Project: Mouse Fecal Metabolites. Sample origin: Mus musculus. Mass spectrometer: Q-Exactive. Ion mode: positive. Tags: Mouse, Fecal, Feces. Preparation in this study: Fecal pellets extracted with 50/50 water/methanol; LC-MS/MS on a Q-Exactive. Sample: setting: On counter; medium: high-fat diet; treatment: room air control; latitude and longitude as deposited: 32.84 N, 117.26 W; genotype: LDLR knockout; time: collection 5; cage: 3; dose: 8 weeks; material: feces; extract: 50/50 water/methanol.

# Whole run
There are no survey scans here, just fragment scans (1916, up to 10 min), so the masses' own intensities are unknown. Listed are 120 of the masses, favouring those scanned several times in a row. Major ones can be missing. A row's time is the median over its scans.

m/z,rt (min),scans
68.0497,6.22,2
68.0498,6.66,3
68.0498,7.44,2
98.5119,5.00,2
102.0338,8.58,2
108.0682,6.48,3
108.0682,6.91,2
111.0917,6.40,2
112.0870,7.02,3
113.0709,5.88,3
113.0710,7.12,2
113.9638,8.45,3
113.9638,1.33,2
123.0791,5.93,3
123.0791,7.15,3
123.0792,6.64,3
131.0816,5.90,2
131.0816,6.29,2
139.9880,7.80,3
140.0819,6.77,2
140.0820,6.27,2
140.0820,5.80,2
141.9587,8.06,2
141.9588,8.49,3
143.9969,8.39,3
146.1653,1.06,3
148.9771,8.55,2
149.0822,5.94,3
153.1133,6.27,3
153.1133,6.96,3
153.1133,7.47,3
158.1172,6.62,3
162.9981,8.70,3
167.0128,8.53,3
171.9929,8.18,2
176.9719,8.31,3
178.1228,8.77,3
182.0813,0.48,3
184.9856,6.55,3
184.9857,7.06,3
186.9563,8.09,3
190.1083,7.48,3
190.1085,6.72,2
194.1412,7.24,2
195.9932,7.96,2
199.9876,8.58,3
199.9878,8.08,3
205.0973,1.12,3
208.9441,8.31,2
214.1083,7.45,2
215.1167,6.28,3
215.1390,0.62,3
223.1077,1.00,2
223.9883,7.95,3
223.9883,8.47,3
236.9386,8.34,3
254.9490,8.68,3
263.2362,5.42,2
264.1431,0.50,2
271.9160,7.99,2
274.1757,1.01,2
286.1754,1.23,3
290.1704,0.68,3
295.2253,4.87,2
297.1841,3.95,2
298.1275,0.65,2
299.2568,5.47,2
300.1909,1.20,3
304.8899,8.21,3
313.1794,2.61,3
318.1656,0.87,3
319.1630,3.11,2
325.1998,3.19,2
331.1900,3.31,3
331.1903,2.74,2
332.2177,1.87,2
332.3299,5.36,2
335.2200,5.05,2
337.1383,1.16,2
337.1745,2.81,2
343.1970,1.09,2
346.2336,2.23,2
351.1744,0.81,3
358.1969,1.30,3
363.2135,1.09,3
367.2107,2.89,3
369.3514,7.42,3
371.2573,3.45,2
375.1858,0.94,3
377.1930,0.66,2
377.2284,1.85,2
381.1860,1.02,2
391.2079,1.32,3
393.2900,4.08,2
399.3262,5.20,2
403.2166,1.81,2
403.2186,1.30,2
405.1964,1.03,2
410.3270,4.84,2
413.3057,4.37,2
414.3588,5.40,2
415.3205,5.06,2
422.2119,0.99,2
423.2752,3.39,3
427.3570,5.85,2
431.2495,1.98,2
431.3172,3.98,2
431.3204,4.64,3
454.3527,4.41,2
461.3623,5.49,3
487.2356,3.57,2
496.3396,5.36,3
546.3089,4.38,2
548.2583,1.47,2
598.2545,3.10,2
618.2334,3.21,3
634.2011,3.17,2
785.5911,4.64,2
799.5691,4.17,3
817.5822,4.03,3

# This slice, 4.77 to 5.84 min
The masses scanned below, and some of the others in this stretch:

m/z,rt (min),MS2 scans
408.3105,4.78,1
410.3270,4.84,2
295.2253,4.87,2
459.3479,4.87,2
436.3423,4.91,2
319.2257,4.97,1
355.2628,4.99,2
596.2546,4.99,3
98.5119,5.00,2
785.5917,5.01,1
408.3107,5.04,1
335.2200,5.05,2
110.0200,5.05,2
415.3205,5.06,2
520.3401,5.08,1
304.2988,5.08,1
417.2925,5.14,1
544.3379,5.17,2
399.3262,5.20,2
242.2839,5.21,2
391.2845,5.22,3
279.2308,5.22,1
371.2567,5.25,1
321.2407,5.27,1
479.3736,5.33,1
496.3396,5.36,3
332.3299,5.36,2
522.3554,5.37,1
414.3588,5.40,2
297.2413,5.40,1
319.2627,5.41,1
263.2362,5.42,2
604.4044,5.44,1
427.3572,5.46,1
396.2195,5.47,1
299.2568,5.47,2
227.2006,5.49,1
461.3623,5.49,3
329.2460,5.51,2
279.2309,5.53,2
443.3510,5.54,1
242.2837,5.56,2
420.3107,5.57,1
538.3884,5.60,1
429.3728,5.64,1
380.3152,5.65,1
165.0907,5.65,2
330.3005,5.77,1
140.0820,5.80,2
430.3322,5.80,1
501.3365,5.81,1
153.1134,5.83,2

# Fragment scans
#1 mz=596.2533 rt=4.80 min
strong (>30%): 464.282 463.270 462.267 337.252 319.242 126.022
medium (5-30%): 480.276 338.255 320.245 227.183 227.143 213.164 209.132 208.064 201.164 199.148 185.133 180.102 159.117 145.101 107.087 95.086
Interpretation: [M+H]+ of C26H45NO10S2; a weak lead is 3-Sulfocholyltaurine, CC(CCC(=O)NCCS(=O)(=O)O)C1CCC2C3C(O)CC4CC(OS(=O)(=O)O)CCC4(C)C3CC(O)C12C or something close to it. Likely class: Steroids and steroid derivatives.
Structure candidates for C26H45NO10S2 [M+H]+, most likely first:
- 3-Sulfocholyltaurine, CC(CCC(=O)NCCS(=O)(=O)O)C1CCC2C3C(O)CC4CC(OS(=O)(=O)O)CCC4(C)C3CC(O)C12C 40%
- CC(CCC(=O)NCCS(=O)(=O)O)C1CCC2C3C(OS(=O)(=O)O)CC4CC(O)CCC4(C)C3CC(O)C12C 13%
- CC(CCC(=O)NCCS(=O)(=O)O)C1CCC2C3C(OS(=O)(=O)O)C(O)C4CC(O)CCC4(C)C3CCC12C 6%
- something else 41%
Annotated peaks:
- 95.086 C7H11+
- 107.087 C8H11+
- 126.022 C2H8NO3S+
- 145.101 C11H13+
- 159.117 C12H15+
- 180.102 C10H14NO2+
- 185.133 C14H17+
- 199.148 C15H19+
- 201.164 C15H21+
- 208.064 C7H14NO4S+
- 209.132 C16H17+
- 213.164 C16H21+
- 227.143 C16H19O+
- 227.183 C14H27S+
- 319.242 C24H31+
- 337.252 C24H33O+
- 464.282 C22H42NO9+

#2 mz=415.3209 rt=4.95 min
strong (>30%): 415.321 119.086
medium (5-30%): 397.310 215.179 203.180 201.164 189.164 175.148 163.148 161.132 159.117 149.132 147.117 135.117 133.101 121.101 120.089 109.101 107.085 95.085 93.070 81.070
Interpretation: The ion is C27H43O3+. Likely class: Steroids and steroid derivatives.
Annotated peaks:
- 81.070 C6H9+
- 93.070 C7H9+
- 95.085 C7H11+
- 107.085 C8H11+
- 109.101 C8H13+
- 119.086 C9H11+
- 121.101 C9H13+
- 133.101 C10H13+
- 135.117 C10H15+
- 147.117 C11H15+
- 149.132 C11H17+
- 159.117 C12H15+
- 161.132 C12H17+
- 163.148 C12H19+
- 175.148 C13H19+
- 189.164 C14H21+
- 201.164 C15H21+
- 203.180 C15H23+
- 215.179 C16H23+
- 397.310 C27H41O2+ (H2O lost)
- 415.321 C27H43O3+ precursor

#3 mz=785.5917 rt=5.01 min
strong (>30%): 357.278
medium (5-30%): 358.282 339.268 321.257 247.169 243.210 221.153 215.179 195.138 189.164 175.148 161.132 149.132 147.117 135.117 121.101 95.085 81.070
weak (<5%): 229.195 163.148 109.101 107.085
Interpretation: The ion is C48H81O8+. Likely class: Steroids and steroid derivatives.
Structure candidates for C24H40O4 [2M+H]+, most likely first:
- ChenoDeoxyCholic acid, CC(CCC(=O)O)C1CCC2C3C(O)CC4CC(O)CCC4(C)C3CCC12C 27%
- Deoxycholic acid, CC(CCC(=O)O)C1CCC2C3CCC4CC(O)CCC4(C)C3CC(O)C12C 19%
- Hyodeoxycholic acid, CC(CCC(=O)O)C1CCC2C3CC(O)C4CC(O)CCC4(C)C3CCC12C 13%
- CC(CCC(=O)O)C1CCC2C3CCC4CC(O)CCC4(C)C3C(O)CC12C 8%
- 1beta,3alpha-Dihydroxy-5beta-cholan-24-oic Acid, CC(CCC(=O)O)C1CCC2C3CCC4CC(O)CC(O)C4(C)C3CCC12C 8%
- something else 25%
Annotated peaks:
- 81.070 C6H9+
- 95.085 C7H11+
- 107.085 C8H11+
- 109.101 C8H13+
- 121.101 C9H13+
- 135.117 C10H15+
- 147.117 C11H15+
- 149.132 C11H17+
- 161.132 C12H17+
- 163.148 C12H19+
- 175.148 C13H19+
- 189.164 C14H21+
- 195.138 C12H19O2+
- 215.179 C16H23+
- 221.153 C14H21O2+
- 229.195 C17H25+
- 243.210 C18H27+
- 247.169 C16H23O2+
- 321.257 C24H33+
- 339.268 C24H35O+
- 357.278 C24H37O2+

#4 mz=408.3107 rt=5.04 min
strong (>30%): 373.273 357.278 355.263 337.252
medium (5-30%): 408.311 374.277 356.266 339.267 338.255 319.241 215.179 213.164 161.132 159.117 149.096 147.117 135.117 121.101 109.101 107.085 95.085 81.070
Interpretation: [M+NH4]+ of C24H38O4; a weak lead is 7alpha-hydroxy-3-oxo-5beta-cholan-24-oate, CC(CCC(=O)O)C1CCC2C3C(O)CC4CC(=O)CCC4(C)C3CCC12C or something close to it. Likely class: Steroids and steroid derivatives.
Structure candidates for C24H38O4 [M+NH4]+, most likely first:
- 7alpha-hydroxy-3-oxo-5beta-cholan-24-oate, CC(CCC(=O)O)C1CCC2C3C(O)CC4CC(=O)CCC4(C)C3CCC12C 42%
- 12alpha-hydroxy-3-oxo-5beta-cholan-24-oate, CC(CCC(=O)O)C1CCC2C3CCC4CC(=O)CCC4(C)C3CC(O)C12C 24%
- 3beta-Hydroxy-11-oxo-5beta-cholan-24-oic Acid, CC(CCC(=O)O)C1CCC2C3CCC4CC(O)CCC4(C)C3C(=O)CC12C 6%
- CC(CCC(=O)O)C1CCC2C3CC(=O)C4CC(O)CCC4(C)C3CCC12C 5%
- something else 23%
Annotated peaks:
- 81.070 C6H9+
- 95.085 C7H11+
- 107.085 C8H11+
- 109.101 C8H13+
- 121.101 C9H13+
- 135.117 C10H15+
- 147.117 C11H15+
- 149.096 C10H13O+
- 159.117 C12H15+
- 161.132 C12H17+
- 213.164 C16H21+
- 215.179 C16H23+
- 319.241 C24H31+
- 337.252 C24H33O+
- 355.263 C24H35O2+ (2 H2O + NH3 lost)
- 373.273 C24H37O3+ (H2O + NH3 lost)
- 408.311 C24H42NO4+ precursor

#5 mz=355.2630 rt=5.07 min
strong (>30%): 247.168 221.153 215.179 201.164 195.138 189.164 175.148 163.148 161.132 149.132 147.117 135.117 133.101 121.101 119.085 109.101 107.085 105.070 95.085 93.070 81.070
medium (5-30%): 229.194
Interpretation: Elutes with scan 4, and the two masses fit one molecule, C24H38O4, as [M+NH4]+ there and [M+H-2H2O]+ here. The ion is then C24H35O2+.
Annotated peaks:
- 81.070 C6H9+
- 93.070 C7H9+
- 95.085 C7H11+
- 105.070 C8H9+
- 107.085 C8H11+
- 109.101 C8H13+
- 119.085 C9H11+
- 121.101 C9H13+
- 133.101 C10H13+
- 135.117 C10H15+
- 147.117 C11H15+
- 149.132 C11H17+
- 161.132 C12H17+
- 163.148 C12H19+
- 175.148 C13H19+
- 189.164 C14H21+
- 195.138 C12H19O2+
- 201.164 C15H21+
- 215.179 C16H23+
- 221.153 C14H21O2+
- 229.194 C17H25+
- 247.168 C16H23O2+

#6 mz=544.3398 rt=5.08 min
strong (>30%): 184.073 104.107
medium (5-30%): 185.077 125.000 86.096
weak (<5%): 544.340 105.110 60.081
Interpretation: LPC 20:4, C28H50NO7P, [M+H]+; lysophosphatidylcholine by its class-specific fragments.
Annotated peaks:
- 60.081 C3H10N+
- 86.096 C5H12N+
- 104.107 C5H14NO+
- 125.000 C2H6O4P+
- 184.073 C5H15NO4P+
- 544.340 C28H51NO7P+ precursor

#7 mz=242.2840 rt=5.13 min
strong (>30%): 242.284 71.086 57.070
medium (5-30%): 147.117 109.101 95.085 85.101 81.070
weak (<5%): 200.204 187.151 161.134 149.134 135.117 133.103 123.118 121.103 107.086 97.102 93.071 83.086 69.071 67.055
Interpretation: The ion is C16H36N+. Likely class: Organonitrogen compounds.
Annotated peaks:
- 57.070 C4H9+
- 69.071 C5H9+
- 71.086 C5H11+
- 83.086 C6H11+
- 85.101 C6H13+
- 97.102 C7H13+
- 242.284 C16H36N+ precursor

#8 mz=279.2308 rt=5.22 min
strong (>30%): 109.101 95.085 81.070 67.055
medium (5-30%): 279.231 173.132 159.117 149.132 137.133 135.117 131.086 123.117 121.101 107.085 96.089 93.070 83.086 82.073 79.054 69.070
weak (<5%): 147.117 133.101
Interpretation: The ion is C18H31O2+. Likely class: Fatty Acyls.
Annotated peaks:
- 67.055 C5H7+
- 69.070 C5H9+
- 79.054 C6H7+
- 81.070 C6H9+
- 83.086 C6H11+
- 93.070 C7H9+
- 95.085 C7H11+
- 107.085 C8H11+
- 109.101 C8H13+
- 121.101 C9H13+
- 123.117 C9H15+
- 131.086 C10H11+
- 133.101 C10H13+
- 135.117 C10H15+
- 137.133 C10H17+
- 147.117 C11H15+
- 149.132 C11H17+
- 279.231 C18H31O2+ precursor

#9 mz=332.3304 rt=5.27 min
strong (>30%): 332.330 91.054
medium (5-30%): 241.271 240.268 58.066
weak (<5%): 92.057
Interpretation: [M]+ of C23H42N: Benzyl-dimethyl-tetradecylammonium, CCCCCCCCCCCCCC[N+](C)(C)Cc1ccccc1, or an isomer much like it. Likely class: Benzene and substituted derivatives.
Annotated peaks:
- 58.066 C3H8N+
- 91.054 C7H7+
- 240.268 C16H34N+ (C7H8 lost)
- 332.330 C23H42N+ precursor

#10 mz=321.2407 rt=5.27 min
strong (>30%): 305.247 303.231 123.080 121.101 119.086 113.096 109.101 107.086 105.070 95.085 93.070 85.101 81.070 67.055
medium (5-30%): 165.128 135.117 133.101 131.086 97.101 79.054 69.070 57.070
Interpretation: C20H33O3+; most likely C20H32O3 as [M+H]+. No structure assigned.
Annotated peaks:
- 57.070 C4H9+
- 67.055 C5H7+
- 69.070 C5H9+
- 79.054 C6H7+
- 81.070 C6H9+
- 85.101 C6H13+
- 93.070 C7H9+
- 95.085 C7H11+
- 97.101 C7H13+
- 105.070 C8H9+
- 107.086 C8H11+
- 109.101 C8H13+
- 113.096 C7H13O+
- 119.086 C9H11+
- 121.101 C9H13+
- 123.080 C8H11O+
- 131.086 C10H11+
- 133.101 C10H13+
- 135.117 C10H15+
- 165.128 C11H17O+
- 303.231 C20H31O2+ (H2O lost)

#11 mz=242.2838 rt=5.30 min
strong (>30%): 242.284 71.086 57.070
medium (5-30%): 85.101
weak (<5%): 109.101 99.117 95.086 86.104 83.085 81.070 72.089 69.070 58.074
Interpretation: The ion is C16H36N+. Likely class: Organonitrogen compounds.
Annotated peaks:
- 57.070 C4H9+
- 71.086 C5H11+
- 85.101 C6H13+
- 242.284 C16H36N+ precursor

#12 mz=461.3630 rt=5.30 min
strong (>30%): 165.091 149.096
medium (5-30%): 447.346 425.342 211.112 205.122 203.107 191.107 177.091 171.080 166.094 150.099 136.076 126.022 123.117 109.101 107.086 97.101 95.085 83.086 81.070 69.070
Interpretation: The ion is C29H49O4+. Likely class: Prenol lipids.
Annotated peaks:
- 69.070 C5H9+
- 81.070 C6H9+
- 83.086 C6H11+
- 95.085 C7H11+
- 97.101 C7H13+
- 107.086 C8H11+
- 109.101 C8H13+
- 123.117 C9H15+
- 149.096 C10H13O+
- 165.091 C10H13O2+
- 171.080 C12H11O+
- 177.091 C11H13O2+
- 191.107 C12H15O2+
- 203.107 C13H15O2+
- 205.122 C13H17O2+
- 211.112 C15H15O+
- 425.342 C29H45O2+ (2 H2O lost)
- 447.346 C28H47O4+ (CH2 lost)

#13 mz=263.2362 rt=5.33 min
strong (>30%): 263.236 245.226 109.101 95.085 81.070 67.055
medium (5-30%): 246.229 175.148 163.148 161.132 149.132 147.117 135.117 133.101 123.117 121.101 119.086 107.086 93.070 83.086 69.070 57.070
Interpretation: The ion is C18H31O+. Likely class: Fatty Acyls.
Annotated peaks:
- 57.070 C4H9+
- 67.055 C5H7+
- 69.070 C5H9+
- 81.070 C6H9+
- 83.086 C6H11+
- 93.070 C7H9+
- 95.085 C7H11+
- 107.086 C8H11+
- 109.101 C8H13+
- 119.086 C9H11+
- 121.101 C9H13+
- 123.117 C9H15+
- 133.101 C10H13+
- 135.117 C10H15+
- 147.117 C11H15+
- 149.132 C11H17+
- 161.132 C12H17+
- 163.148 C12H19+
- 175.148 C13H19+ (C5H12O lost)
- 245.226 C18H29+ (H2O lost)
- 263.236 C18H31O+ precursor

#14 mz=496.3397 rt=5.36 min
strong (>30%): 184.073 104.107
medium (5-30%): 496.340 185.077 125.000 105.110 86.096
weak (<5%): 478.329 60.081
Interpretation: lysophosphatidylcholine; LPC 16:0; C24H50NO7P; [M+H]+.
Annotated peaks:
- 60.081 C3H10N+
- 86.096 C5H12N+
- 104.107 C5H14NO+
- 125.000 C2H6O4P+
- 184.073 C5H15NO4P+
- 478.329 C24H49NO6P+ (H2O lost)
- 496.340 C24H51NO7P+ precursor

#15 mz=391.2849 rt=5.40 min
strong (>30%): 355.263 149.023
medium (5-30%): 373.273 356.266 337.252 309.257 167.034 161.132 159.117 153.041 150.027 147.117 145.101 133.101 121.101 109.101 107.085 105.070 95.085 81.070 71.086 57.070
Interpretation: The ion is C24H39O4+. Likely class: Steroids and steroid derivatives.
Annotated peaks:
- 57.070 C4H9+
- 71.086 C5H11+
- 81.070 C6H9+
- 95.085 C7H11+
- 105.070 C8H9+
- 107.085 C8H11+
- 109.101 C8H13+
- 121.101 C9H13+
- 133.101 C10H13+
- 145.101 C11H13+
- 147.117 C11H15+
- 149.023 C8H5O3+
- 159.117 C12H15+
- 161.132 C12H17+
- 167.034 C8H7O4+
- 309.257 C23H33+
- 337.252 C24H33O+ (3 H2O lost)
- 355.263 C24H35O2+ (2 H2O lost)
- 373.273 C24H37O3+ (H2O lost)

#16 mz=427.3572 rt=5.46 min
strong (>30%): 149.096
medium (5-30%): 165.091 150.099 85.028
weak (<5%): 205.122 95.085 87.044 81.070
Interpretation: The ion is C29H47O2+. Likely class: Prenol lipids.
Structure candidates for C29H46O2 [M+H]+, most likely first:
- CC(C)=CCCC(C)=CCCC(C)CCCC1(C)CCc2c(C)c(O)c(C)c(C)c2O1 40%
- CC(C)=CCCC(C)=CCCC(C)=CCCC(C)CCc1c(C)c(O)c(C)c(C)c1O 14%
- something else 46%
Annotated peaks:
- 85.028 C4H5O2+
- 149.096 C10H13O+
- 165.091 C10H13O2+

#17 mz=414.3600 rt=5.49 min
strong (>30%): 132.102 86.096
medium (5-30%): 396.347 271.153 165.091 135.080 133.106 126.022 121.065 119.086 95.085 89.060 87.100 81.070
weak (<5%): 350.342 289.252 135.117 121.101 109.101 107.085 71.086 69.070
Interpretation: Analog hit: FA 18:1 amide of leucine | [M+H]+ | delta +18.0106 | +H2O. (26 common, 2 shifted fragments) Ion formula C24H48NO4+. Most simply water added: a hydrated form, or a less dehydrated ion of the same compound, position undetermined. The formula is firmer than the structure.
Annotated peaks:
- 81.070 C6H9+
- 86.096 C5H12N+
- 95.085 C7H11+
- 107.085 C8H11+
- 109.101 C8H13+
- 119.086 C9H11+
- 121.101 C9H13+
- 132.102 C6H14NO2+
- 135.117 C10H15+
- 350.342 C23H44NO+ (CH2O2 + H2O lost)
- 396.347 C24H46NO3+ (H2O lost)

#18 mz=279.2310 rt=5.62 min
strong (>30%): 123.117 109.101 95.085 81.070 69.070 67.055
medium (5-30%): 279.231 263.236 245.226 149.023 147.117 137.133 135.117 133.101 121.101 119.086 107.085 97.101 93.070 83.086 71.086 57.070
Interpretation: The ion is C18H31O2+. Likely class: Fatty Acyls.
Annotated peaks:
- 57.070 C4H9+
- 67.055 C5H7+
- 69.070 C5H9+
- 71.086 C5H11+
- 81.070 C6H9+
- 83.086 C6H11+
- 93.070 C7H9+
- 95.085 C7H11+
- 97.101 C7H13+
- 107.085 C8H11+
- 109.101 C8H13+
- 119.086 C9H11+
- 121.101 C9H13+
- 123.117 C9H15+
- 133.101 C10H13+
- 135.117 C10H15+
- 137.133 C10H17+
- 147.117 C11H15+
- 279.231 C18H31O2+ precursor

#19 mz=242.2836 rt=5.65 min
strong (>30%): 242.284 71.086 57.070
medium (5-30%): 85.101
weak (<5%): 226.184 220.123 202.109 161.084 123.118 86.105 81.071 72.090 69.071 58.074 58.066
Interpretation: The ion is C16H36N+. Likely class: Organonitrogen compounds.
Annotated peaks:
- 57.070 C4H9+
- 58.066 C3H8N+
- 71.086 C5H11+
- 85.101 C6H13+
- 242.284 C16H36N+ precursor

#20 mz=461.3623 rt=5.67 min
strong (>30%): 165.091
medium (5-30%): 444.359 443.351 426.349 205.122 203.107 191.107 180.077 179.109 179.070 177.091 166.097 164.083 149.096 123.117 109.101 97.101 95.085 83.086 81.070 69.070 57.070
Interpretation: The ion is C29H49O4+. Likely class: Prenol lipids.
Annotated peaks:
- 57.070 C4H9+
- 69.070 C5H9+
- 81.070 C6H9+
- 83.086 C6H11+
- 95.085 C7H11+
- 97.101 C7H13+
- 109.101 C8H13+
- 123.117 C9H15+
- 149.096 C10H13O+
- 165.091 C10H13O2+
- 177.091 C11H13O2+
- 179.070 C10H11O3+
- 191.107 C12H15O2+
- 203.107 C13H15O2+
- 205.122 C13H17O2+
- 443.351 C29H47O3+ (H2O lost)

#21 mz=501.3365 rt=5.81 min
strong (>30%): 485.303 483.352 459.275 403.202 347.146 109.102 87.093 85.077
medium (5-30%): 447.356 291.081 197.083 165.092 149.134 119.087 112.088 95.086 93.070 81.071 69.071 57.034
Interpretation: Small ions: 109.102 C8H13+, 95.086 C7H11+, 93.070 C7H9+, 87.093 C4H11N2+, 85.077 C4H9N2+, 81.071 C6H9+, 69.071 C5H9+, 57.034 C3H5O+. No formula scored well. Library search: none.

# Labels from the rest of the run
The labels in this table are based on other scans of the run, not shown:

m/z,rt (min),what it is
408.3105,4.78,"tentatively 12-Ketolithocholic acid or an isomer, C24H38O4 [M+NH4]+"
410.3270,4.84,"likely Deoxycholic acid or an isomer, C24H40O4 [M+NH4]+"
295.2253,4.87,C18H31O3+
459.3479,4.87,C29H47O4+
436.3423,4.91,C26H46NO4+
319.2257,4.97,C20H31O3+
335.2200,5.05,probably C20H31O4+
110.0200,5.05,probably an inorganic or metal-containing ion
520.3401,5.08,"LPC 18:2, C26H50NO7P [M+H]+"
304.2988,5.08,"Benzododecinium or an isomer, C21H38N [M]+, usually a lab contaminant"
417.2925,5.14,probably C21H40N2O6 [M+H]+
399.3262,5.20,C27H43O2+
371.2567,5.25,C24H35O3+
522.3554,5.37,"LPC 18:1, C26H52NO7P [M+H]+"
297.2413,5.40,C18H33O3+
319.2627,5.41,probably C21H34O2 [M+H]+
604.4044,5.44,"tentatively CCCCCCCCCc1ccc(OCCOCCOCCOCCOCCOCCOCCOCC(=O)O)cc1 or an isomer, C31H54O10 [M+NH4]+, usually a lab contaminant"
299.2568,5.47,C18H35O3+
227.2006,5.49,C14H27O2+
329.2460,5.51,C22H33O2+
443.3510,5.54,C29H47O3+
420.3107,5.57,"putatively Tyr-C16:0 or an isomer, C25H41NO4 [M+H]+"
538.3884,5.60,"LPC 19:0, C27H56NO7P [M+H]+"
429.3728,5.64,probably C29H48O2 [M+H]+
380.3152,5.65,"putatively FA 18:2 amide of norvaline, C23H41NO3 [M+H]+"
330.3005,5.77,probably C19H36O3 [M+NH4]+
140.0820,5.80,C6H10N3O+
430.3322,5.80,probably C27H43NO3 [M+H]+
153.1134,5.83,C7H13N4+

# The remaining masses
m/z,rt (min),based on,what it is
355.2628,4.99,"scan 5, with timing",probably [M+H-2H2O]+ of the molecule that gives 408.3107 (tentatively 7alpha-hydroxy-3-oxo-5beta-cholan-24-oate or an isomer)
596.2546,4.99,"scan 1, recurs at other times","tentatively 3-Sulfocholyltaurine or an isomer, C26H45NO10S2 [M+H]+ (perhaps background, or a peak's tail)"
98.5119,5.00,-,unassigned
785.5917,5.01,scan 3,C48H81O8+
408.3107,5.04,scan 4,"tentatively 7alpha-hydroxy-3-oxo-5beta-cholan-24-oate or an isomer, C24H38O4 [M+NH4]+"
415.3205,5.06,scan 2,C27H43O3+
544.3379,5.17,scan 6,"LPC 20:4, C28H50NO7P [M+H]+"
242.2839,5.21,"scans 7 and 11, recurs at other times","C16H36N+ (perhaps background, or a peak's tail)"
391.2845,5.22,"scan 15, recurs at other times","C24H39O4+ (perhaps background, or a peak's tail)"
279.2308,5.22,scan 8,C18H31O2+
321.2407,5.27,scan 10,probably C20H32O3 [M+H]+
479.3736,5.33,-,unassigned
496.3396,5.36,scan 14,"LPC 16:0, C24H50NO7P [M+H]+"
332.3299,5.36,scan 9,"Benzyl-dimethyl-tetradecylammonium or an isomer, C23H42N [M]+, usually a lab contaminant"
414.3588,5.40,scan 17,C24H48NO4+
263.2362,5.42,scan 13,C18H31O+
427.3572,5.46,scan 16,C29H47O2+
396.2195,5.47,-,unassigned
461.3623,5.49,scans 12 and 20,C29H49O4+
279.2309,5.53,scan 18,C18H31O2+
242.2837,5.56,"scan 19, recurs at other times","C16H36N+ (perhaps background, or a peak's tail)"
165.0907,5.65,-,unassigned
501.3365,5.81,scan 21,unassigned

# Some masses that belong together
- At 5.04 min, 2 masses probably come from one molecule, tentatively 7alpha-hydroxy-3-oxo-5beta-cholan-24-oate or an isomer (C24H38O4): 408.3107 [M+NH4]+ and 355.2628 [M+H-2H2O]+.